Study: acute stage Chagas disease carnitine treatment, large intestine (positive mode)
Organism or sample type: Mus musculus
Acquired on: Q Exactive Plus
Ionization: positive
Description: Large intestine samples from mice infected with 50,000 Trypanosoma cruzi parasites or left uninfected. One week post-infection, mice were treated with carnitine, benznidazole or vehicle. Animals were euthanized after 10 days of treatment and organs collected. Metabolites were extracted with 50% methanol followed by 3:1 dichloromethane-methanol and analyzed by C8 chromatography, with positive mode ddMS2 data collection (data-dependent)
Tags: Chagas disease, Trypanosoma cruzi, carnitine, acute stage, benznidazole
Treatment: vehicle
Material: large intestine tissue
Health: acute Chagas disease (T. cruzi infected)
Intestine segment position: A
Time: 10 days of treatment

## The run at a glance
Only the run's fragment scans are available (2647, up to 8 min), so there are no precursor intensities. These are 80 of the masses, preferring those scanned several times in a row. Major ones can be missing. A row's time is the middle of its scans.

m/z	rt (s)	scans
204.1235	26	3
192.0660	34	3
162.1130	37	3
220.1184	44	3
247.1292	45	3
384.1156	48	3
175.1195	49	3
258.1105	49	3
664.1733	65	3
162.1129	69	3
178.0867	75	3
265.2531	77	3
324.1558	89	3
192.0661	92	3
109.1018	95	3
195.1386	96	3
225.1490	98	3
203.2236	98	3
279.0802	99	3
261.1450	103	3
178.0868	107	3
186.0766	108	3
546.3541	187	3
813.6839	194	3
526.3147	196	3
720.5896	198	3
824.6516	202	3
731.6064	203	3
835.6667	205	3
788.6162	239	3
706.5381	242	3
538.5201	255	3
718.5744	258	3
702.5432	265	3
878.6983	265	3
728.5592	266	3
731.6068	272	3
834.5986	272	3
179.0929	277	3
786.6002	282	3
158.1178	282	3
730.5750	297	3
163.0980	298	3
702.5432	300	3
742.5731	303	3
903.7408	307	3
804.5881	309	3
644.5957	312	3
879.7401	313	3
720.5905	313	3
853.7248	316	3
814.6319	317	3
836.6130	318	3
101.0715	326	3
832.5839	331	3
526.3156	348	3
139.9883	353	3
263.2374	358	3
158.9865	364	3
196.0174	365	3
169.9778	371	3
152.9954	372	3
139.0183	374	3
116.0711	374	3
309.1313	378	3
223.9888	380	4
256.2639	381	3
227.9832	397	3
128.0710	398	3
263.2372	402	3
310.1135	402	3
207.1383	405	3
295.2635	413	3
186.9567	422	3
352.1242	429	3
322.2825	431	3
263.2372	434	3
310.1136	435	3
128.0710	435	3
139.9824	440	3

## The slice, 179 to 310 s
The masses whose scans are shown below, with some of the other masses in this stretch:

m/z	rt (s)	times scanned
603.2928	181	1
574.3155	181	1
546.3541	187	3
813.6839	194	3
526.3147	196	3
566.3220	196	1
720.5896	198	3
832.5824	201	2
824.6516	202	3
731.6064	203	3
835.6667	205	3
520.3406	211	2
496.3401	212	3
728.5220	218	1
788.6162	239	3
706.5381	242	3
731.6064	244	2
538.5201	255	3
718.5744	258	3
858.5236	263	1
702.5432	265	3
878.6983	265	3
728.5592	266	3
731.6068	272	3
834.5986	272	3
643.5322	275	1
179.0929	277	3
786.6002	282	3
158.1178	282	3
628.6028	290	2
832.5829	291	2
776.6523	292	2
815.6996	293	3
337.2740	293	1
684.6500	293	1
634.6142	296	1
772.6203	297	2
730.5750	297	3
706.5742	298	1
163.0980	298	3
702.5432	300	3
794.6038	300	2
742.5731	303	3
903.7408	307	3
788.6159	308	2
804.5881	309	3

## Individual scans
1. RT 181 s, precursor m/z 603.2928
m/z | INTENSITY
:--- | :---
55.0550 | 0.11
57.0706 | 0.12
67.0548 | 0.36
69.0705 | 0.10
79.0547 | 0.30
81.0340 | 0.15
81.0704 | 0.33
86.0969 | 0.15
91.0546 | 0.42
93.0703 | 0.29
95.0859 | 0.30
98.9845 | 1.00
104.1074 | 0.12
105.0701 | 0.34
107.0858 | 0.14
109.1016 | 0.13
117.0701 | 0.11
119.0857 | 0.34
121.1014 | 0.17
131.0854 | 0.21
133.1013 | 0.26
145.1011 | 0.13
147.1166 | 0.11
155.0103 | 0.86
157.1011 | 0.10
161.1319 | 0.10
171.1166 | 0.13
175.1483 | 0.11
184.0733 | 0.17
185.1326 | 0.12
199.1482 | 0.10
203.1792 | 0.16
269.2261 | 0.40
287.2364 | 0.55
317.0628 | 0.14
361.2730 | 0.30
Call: By mass alone: 171.1166 C13H15+, 157.1011 C12H13+, 147.1166 C11H15+, 145.1011 C11H13+, 133.1013 C10H13+, 131.0854 C10H11+, 121.1014 C9H13+, 119.0857 C9H11+, 117.0701 C9H9+, 109.1016 C8H13+, 107.0858 C8H11+, 105.0701 C8H9+, 104.1074 C5H14NO+, 95.0859 C7H11+, 93.0703 C7H9+, 91.0546 C7H7+, 86.0969 C5H12N+, 81.0704 C6H9+, 81.0340 C5H5O+, 79.0547 C6H7+, 69.0705 C5H9+, 67.0548 C5H7+, 57.0706 C4H9+, 55.0550 C4H7+. Often a marker: 91.0546 (benzyl or tropylium); isomers are possible. No formula scored well. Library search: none.

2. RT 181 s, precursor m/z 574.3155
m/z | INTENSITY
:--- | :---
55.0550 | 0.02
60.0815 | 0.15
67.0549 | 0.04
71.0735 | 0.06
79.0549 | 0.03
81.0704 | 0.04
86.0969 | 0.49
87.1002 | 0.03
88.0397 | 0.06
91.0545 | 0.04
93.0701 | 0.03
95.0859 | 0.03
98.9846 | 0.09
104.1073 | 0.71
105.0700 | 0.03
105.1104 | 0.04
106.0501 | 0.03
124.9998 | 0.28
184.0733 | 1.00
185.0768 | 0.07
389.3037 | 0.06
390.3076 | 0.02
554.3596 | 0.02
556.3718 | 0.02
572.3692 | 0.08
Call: Ion C28H49NO9P+, likely [M+H]+ of C28H48NO9P; structure open.
Peak assignments: 60.0815 C3H10N+ | 67.0549 C5H7+ | 81.0704 C6H9+ | 86.0969 C5H12N+ | 88.0397 C3H6NO2+ | 91.0545 C7H7+ | 98.9846 H4O4P+ | 104.1073 C5H14NO+ | 124.9998 C2H6O4P+ | 184.0733 C5H15NO4P+

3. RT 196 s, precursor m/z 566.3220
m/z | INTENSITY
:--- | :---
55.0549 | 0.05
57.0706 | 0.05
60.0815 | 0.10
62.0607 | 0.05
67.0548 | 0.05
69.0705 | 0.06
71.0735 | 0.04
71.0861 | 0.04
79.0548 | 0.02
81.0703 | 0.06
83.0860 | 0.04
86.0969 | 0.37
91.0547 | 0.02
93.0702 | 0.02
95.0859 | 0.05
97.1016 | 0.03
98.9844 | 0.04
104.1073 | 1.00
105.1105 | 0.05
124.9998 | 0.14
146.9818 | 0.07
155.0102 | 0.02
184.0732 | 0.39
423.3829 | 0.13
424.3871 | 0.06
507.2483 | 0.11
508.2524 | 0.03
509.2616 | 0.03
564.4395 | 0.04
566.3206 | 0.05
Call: Ion C28H50NNaO7P+, likely [M+Na]+ of C28H50NO7P; structure open. Likely class: Glycerophospholipids.
Peak assignments: 55.0549 C4H7+ | 57.0706 C4H9+ | 60.0815 C3H10N+ | 62.0607 C2H8NO+ | 67.0548 C5H7+ | 69.0705 C5H9+ | 81.0703 C6H9+ | 83.0860 C6H11+ | 86.0969 C5H12N+ | 95.0859 C7H11+ | 104.1073 C5H14NO+ | 146.9818 C2H5NaO4P+ | 507.2483 C25H41NaO7P+ loss of C3H9N | 566.3206 precursor

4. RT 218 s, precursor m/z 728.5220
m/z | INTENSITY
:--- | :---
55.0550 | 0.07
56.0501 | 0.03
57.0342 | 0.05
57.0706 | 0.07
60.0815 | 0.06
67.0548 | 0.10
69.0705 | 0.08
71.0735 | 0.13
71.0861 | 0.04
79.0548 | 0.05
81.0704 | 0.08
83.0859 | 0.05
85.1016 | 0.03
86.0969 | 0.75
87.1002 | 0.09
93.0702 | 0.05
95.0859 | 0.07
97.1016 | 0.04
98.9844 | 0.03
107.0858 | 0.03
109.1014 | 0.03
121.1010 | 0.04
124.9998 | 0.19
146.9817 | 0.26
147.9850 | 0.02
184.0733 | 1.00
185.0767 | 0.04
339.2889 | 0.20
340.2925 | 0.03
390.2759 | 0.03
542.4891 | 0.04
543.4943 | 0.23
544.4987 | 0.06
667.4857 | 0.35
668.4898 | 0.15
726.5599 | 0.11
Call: Likely the lipid PC 32:3 (C40H74NO8P, [M+H]+).
Peak assignments: 55.0550 C4H7+ | 57.0342 C3H5O+ | 57.0706 C4H9+ | 60.0815 C3H10N+ | 67.0548 C5H7+ | 69.0705 C5H9+ | 71.0861 C5H11+ | 79.0548 C6H7+ | 81.0704 C6H9+ | 83.0859 C6H11+ | 86.0969 C5H12N+ | 93.0702 C7H9+ | 95.0859 C7H11+ | 121.1010 C9H13+ | 124.9998 C2H6O4P+ | 184.0733 C5H15NO4P+ | 339.2889 C21H39O3+

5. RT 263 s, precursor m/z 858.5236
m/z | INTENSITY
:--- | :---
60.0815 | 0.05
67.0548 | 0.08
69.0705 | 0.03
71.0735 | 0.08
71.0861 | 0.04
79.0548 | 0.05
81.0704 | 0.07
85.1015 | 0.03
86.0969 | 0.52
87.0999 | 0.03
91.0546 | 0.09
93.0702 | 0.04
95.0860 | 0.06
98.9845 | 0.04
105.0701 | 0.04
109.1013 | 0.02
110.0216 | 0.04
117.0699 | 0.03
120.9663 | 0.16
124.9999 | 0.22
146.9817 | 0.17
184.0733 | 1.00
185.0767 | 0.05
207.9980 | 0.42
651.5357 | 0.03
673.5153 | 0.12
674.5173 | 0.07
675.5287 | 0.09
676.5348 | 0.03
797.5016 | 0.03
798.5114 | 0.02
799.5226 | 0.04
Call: By mass alone: 95.0860 C7H11+, 91.0546 C7H7+, 86.0969 C5H12N+, 81.0704 C6H9+, 79.0548 C6H7+, 67.0548 C5H7+, 60.0815 C3H10N+. No formula scored well. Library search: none.

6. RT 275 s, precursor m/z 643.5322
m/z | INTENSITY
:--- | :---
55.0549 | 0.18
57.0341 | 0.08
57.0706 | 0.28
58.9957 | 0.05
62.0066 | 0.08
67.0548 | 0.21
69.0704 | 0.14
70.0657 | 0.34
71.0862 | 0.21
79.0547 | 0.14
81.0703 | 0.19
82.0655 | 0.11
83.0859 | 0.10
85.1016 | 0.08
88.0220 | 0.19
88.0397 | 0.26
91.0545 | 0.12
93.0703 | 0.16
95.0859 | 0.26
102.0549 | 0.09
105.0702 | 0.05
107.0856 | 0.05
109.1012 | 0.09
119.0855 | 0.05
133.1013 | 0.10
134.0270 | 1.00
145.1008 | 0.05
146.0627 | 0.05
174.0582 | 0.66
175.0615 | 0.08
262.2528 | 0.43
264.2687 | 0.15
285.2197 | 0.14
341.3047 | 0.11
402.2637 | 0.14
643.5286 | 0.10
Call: By mass alone: 145.1008 C11H13+, 133.1013 C10H13+, 119.0855 C9H11+, 109.1012 C8H13+, 102.0549 C4H8NO2+, 95.0859 C7H11+, 93.0703 C7H9+, 91.0545 C7H7+, 88.0397 C3H6NO2+, 85.1016 C6H13+, 83.0859 C6H11+, 82.0655 C5H8N+, 81.0703 C6H9+, 79.0547 C6H7+, 71.0862 C5H11+, 70.0657 C4H8N+, 69.0704 C5H9+, 67.0548 C5H7+, 57.0706 C4H9+, 57.0341 C3H5O+, 55.0549 C4H7+. Often a marker: 70.0657 (proline immonium); isomers are possible. No formula scored well. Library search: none.

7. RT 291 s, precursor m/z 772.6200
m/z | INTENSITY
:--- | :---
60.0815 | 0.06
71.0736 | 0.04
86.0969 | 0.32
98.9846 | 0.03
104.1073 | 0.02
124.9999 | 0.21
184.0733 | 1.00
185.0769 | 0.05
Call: Level 3: PC O-36:2 | C44H86NO7P | [M+H]+.
Peak assignments: 60.0815 C3H10N+ | 86.0969 C5H12N+ | 124.9999 C2H6O4P+ | 184.0733 C5H15NO4P+

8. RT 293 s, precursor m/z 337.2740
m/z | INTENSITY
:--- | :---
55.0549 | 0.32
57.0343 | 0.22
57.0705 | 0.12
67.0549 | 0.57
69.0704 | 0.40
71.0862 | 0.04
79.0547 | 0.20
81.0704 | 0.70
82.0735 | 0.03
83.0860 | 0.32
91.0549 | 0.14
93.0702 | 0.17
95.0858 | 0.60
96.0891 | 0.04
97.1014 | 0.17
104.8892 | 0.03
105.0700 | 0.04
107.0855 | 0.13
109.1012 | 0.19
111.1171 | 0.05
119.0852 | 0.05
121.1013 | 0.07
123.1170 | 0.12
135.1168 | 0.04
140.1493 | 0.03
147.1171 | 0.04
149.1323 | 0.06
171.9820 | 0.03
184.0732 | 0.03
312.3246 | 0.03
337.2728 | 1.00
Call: Composition C21H37O3+; not identified further.
Peak assignments: 55.0549 C4H7+ | 57.0343 C3H5O+ | 57.0705 C4H9+ | 67.0549 C5H7+ | 69.0704 C5H9+ | 71.0862 C5H11+ | 79.0547 C6H7+ | 81.0704 C6H9+ | 83.0860 C6H11+ | 91.0549 C7H7+ | 93.0702 C7H9+ | 95.0858 C7H11+ | 97.1014 C7H13+ | 105.0700 C8H9+ | 107.0855 C8H11+ | 109.1012 C8H13+ | 111.1171 C8H15+ | 119.0852 C9H11+ | 121.1013 C9H13+ | 123.1170 C9H15+ | 135.1168 C10H15+ | 147.1171 C11H15+ loss of C10H22O3 | 149.1323 C11H17+ loss of C10H20O3 | 337.2728 precursor

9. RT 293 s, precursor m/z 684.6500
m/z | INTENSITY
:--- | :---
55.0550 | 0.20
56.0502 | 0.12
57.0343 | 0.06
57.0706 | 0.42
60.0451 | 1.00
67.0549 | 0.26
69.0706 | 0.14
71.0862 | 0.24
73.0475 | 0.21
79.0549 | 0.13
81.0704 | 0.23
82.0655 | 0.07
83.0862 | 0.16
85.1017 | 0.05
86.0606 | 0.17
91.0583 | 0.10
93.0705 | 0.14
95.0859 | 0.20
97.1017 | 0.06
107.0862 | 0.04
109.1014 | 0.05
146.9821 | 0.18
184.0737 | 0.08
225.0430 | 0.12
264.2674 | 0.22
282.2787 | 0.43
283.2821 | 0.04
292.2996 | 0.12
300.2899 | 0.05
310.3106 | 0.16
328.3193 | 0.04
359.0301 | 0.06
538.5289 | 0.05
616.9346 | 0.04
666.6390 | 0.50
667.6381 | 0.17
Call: Ion C42H86NO5+, likely [M+H]+ of C42H85NO5; structure open. Likely class: Sphingolipids.
Peak assignments: 55.0550 C4H7+ | 56.0502 C3H6N+ | 57.0343 C3H5O+ | 57.0706 C4H9+ | 60.0451 C2H6NO+ | 67.0549 C5H7+ | 69.0706 C5H9+ | 71.0862 C5H11+ | 79.0549 C6H7+ | 81.0704 C6H9+ | 82.0655 C5H8N+ | 83.0862 C6H11+ | 85.1017 C6H13+ | 86.0606 C4H8NO+ | 93.0705 C7H9+ | 95.0859 C7H11+ | 97.1017 C7H13+ | 107.0862 C8H11+ | 109.1014 C8H13+ | 282.2787 C18H36NO+ | 292.2996 C20H38N+ | 300.2899 C18H38NO2+ | 310.3106 C20H40NO+ | 666.6390 C42H84NO4+ loss of H2O

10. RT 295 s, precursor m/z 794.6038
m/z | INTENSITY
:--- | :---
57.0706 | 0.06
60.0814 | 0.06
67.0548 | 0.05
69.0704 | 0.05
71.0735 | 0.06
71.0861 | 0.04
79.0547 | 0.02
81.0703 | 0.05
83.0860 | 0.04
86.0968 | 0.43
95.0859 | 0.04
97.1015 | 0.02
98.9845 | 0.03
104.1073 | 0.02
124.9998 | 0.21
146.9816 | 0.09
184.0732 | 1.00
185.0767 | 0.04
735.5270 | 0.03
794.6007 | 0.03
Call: Elutes with scan 7, and together they fit one molecule, C44H86NO7P, as [M+H]+ there and [M+Na]+ here. So this ion is probably C44H86NNaO7P+.
Peak assignments: 57.0706 C4H9+ | 60.0814 C3H10N+ | 67.0548 C5H7+ | 69.0704 C5H9+ | 81.0703 C6H9+ | 86.0968 C5H12N+ | 146.9816 C2H5NaO4P+ | 794.6007 precursor

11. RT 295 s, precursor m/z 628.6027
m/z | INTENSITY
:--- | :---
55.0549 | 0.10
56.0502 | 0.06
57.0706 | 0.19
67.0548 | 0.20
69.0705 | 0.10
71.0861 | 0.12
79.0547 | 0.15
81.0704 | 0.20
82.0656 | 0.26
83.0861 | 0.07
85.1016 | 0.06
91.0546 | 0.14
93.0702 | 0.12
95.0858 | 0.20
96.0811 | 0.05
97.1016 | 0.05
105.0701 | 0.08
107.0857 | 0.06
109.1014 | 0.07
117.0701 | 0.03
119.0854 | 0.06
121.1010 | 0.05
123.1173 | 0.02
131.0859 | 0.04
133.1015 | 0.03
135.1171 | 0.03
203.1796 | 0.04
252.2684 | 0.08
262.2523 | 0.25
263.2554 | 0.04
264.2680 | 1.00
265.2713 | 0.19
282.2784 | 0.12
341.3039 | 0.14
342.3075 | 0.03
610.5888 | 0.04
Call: Lipid: Cer 18:1;O2/24:2 (C42H79NO3, [M+H-H2O]+).
Peak assignments: 55.0549 C4H7+ | 56.0502 C3H6N+ | 57.0706 C4H9+ | 67.0548 C5H7+ | 69.0705 C5H9+ | 71.0861 C5H11+ | 79.0547 C6H7+ | 81.0704 C6H9+ | 82.0656 C5H8N+ | 83.0861 C6H11+ | 85.1016 C6H13+ | 91.0546 C7H7+ | 93.0702 C7H9+ | 95.0858 C7H11+ | 96.0811 C6H10N+ | 97.1016 C7H13+ | 105.0701 C8H9+ | 107.0857 C8H11+ | 109.1014 C8H13+ | 119.0854 C9H11+ | 121.1010 C9H13+ | 252.2684 C17H34N+ | 262.2523 C18H32N+ | 264.2680 C18H34N+ | 282.2784 C18H36NO+

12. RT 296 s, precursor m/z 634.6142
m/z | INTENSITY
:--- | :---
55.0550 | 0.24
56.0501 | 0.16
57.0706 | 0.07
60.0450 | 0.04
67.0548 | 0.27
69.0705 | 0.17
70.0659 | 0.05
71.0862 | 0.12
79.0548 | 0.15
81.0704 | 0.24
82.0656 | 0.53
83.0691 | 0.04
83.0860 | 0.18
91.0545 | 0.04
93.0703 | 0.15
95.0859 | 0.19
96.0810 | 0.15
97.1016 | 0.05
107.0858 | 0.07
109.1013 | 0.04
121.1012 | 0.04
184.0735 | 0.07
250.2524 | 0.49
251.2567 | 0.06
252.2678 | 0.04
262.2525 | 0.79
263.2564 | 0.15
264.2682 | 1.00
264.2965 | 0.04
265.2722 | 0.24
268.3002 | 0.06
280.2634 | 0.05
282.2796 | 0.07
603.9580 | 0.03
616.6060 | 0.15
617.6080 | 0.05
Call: [M+H]+ of Cer 41:2;O2, C41H79NO3 (rule-based lipid annotation).
Peak assignments: 55.0550 C4H7+ | 56.0501 C3H6N+ | 57.0706 C4H9+ | 67.0548 C5H7+ | 69.0705 C5H9+ | 70.0659 C4H8N+ | 71.0862 C5H11+ | 79.0548 C6H7+ | 81.0704 C6H9+ | 82.0656 C5H8N+ | 83.0860 C6H11+ | 93.0703 C7H9+ | 95.0859 C7H11+ | 96.0810 C6H10N+ | 97.1016 C7H13+ | 107.0858 C8H11+ | 109.1013 C8H13+ | 250.2524 C17H32N+ | 252.2678 C17H34N+ | 262.2525 C18H32N+ | 264.2682 C18H34N+ | 268.3002 C18H38N+ | 280.2634 C18H34NO+ | 282.2796 C18H36NO+ | 616.6060 C41H78NO2+ loss of H2O

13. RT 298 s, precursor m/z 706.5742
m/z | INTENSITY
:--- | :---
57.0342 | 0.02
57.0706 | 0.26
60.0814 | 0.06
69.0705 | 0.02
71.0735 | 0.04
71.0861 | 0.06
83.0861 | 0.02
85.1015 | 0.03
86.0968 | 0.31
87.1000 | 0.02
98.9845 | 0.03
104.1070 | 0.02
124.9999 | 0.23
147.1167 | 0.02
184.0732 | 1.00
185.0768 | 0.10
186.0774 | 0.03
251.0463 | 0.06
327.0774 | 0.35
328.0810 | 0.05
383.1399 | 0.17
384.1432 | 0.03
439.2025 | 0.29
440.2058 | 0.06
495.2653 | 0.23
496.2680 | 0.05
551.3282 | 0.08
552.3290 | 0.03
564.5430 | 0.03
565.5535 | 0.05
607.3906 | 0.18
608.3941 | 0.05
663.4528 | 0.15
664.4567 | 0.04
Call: ether phosphatidylcholine; PC O-31:0; C39H80NO7P; [M+H]+.
Peak assignments: 57.0706 C4H9+ | 60.0814 C3H10N+ | 71.0861 C5H11+ | 86.0968 C5H12N+ | 124.9999 C2H6O4P+ | 184.0732 C5H15NO4P+

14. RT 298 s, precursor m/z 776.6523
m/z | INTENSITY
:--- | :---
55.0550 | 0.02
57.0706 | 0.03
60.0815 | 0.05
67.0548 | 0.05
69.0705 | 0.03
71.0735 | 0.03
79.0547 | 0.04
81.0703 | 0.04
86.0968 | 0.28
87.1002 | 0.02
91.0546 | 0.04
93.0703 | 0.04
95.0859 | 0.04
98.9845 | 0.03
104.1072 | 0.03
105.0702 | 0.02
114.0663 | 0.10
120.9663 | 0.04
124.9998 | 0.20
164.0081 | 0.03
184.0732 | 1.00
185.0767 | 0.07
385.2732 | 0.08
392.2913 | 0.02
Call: Level 3: PC O-36:0 | C44H90NO7P | [M+H]+.
Peak assignments: 60.0815 C3H10N+ | 67.0548 C5H7+ | 79.0547 C6H7+ | 81.0703 C6H9+ | 86.0968 C5H12N+ | 91.0546 C7H7+ | 124.9998 C2H6O4P+ | 184.0732 C5H15NO4P+

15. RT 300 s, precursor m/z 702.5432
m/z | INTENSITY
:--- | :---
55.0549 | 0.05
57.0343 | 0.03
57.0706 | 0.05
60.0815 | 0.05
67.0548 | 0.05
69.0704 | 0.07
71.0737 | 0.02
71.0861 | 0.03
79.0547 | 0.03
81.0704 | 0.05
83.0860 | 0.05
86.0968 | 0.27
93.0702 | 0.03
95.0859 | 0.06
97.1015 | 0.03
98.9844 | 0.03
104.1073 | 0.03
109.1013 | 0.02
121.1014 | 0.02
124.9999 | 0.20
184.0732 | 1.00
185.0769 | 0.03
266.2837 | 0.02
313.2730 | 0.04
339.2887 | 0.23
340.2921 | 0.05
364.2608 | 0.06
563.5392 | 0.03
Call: Composition C39H77NO7P+; not identified further. Likely class: Glycerophospholipids.
Peak assignments: 55.0549 C4H7+ | 57.0706 C4H9+ | 60.0815 C3H10N+ | 67.0548 C5H7+ | 69.0704 C5H9+ | 81.0704 C6H9+ | 83.0860 C6H11+ | 86.0968 C5H12N+ | 95.0859 C7H11+ | 124.9999 C2H6O4P+ | 184.0732 C5H15NO4P+ | 339.2887 C21H39O3+ | 364.2608 C18H39NO4P+

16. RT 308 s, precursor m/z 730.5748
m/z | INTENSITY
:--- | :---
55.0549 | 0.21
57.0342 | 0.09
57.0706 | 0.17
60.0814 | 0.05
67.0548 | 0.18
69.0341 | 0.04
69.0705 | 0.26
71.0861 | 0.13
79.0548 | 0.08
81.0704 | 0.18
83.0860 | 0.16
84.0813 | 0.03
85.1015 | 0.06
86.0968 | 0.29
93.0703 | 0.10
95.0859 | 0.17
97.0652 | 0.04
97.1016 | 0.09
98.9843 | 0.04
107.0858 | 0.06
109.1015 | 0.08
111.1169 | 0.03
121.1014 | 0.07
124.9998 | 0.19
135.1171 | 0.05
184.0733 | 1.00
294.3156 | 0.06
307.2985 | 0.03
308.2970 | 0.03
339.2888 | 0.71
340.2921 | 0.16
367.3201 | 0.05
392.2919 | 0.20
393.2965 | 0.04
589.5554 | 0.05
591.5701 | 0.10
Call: Composition C41H81NO7P+; not identified further.
Peak assignments: 55.0549 C4H7+ | 57.0342 C3H5O+ | 57.0706 C4H9+ | 60.0814 C3H10N+ | 67.0548 C5H7+ | 69.0341 C4H5O+ | 69.0705 C5H9+ | 71.0861 C5H11+ | 79.0548 C6H7+ | 81.0704 C6H9+ | 83.0860 C6H11+ | 85.1015 C6H13+ | 86.0968 C5H12N+ | 93.0703 C7H9+ | 95.0859 C7H11+ | 97.0652 C6H9O+ | 97.1016 C7H13+ | 98.9843 H4O4P+ | 107.0858 C8H11+ | 109.1015 C8H13+ | 121.1014 C9H13+ | 124.9998 C2H6O4P+ | 135.1171 C10H15+ | 184.0733 C5H15NO4P+ | 294.3156 C20H40N+ | 339.2888 C21H39O3+ | 367.3201 C23H43O3+ | 392.2919 C20H43NO4P+ | 589.5554 C39H73O3+ loss of C2H8NO4P | 591.5701 C39H75O3+ loss of C2H6NO4P

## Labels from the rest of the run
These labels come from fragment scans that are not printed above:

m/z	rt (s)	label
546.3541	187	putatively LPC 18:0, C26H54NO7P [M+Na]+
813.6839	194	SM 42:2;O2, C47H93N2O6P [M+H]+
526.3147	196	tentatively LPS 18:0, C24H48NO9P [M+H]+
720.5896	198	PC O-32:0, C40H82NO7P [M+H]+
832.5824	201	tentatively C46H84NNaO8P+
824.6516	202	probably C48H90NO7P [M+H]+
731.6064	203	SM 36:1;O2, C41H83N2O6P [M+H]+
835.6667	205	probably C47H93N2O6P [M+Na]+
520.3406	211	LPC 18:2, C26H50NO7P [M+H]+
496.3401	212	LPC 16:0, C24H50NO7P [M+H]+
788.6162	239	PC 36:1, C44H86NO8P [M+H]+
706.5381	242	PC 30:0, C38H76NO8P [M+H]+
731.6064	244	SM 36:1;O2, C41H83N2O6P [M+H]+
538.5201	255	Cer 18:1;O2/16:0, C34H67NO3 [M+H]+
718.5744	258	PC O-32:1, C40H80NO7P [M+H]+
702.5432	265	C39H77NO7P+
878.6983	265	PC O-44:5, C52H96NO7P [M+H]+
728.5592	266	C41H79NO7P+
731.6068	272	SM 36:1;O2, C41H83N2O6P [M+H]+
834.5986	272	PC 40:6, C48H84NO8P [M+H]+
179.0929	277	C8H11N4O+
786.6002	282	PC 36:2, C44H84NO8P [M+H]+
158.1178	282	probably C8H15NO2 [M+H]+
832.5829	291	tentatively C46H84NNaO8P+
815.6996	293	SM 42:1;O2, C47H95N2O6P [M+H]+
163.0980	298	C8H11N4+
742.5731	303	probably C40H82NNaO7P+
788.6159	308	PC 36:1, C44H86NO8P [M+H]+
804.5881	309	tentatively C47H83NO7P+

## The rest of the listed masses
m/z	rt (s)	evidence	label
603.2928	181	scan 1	unlabelled
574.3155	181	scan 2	probably C28H48NO9P [M+H]+
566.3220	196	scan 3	probably C28H50NO7P [M+Na]+
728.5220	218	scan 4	likely PC 32:3, C40H74NO8P [M+H]+
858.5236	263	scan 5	unlabelled
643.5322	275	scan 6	unlabelled
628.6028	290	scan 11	Cer 18:1;O2/24:2, C42H79NO3 [M+H-H2O]+
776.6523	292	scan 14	PC O-36:0, C44H90NO7P [M+H]+
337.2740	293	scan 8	C21H37O3+
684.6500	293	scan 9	probably C42H85NO5 [M+H]+
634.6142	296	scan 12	Cer 41:2;O2, C41H79NO3 [M+H]+
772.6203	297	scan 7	PC O-36:2, C44H86NO7P [M+H]+
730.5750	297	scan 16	C41H81NO7P+
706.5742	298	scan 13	PC O-31:0, C39H80NO7P [M+H]+
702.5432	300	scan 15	C39H77NO7P+
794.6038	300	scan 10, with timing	probably [M+Na]+ of the molecule that gives 772.6203 (PC O-36:2)
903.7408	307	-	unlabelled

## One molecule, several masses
- At 297 s, 2 masses probably come from one molecule, PC O-36:2 (C44H86NO7P): 772.6203 [M+H]+ and 794.6038 [M+Na]+.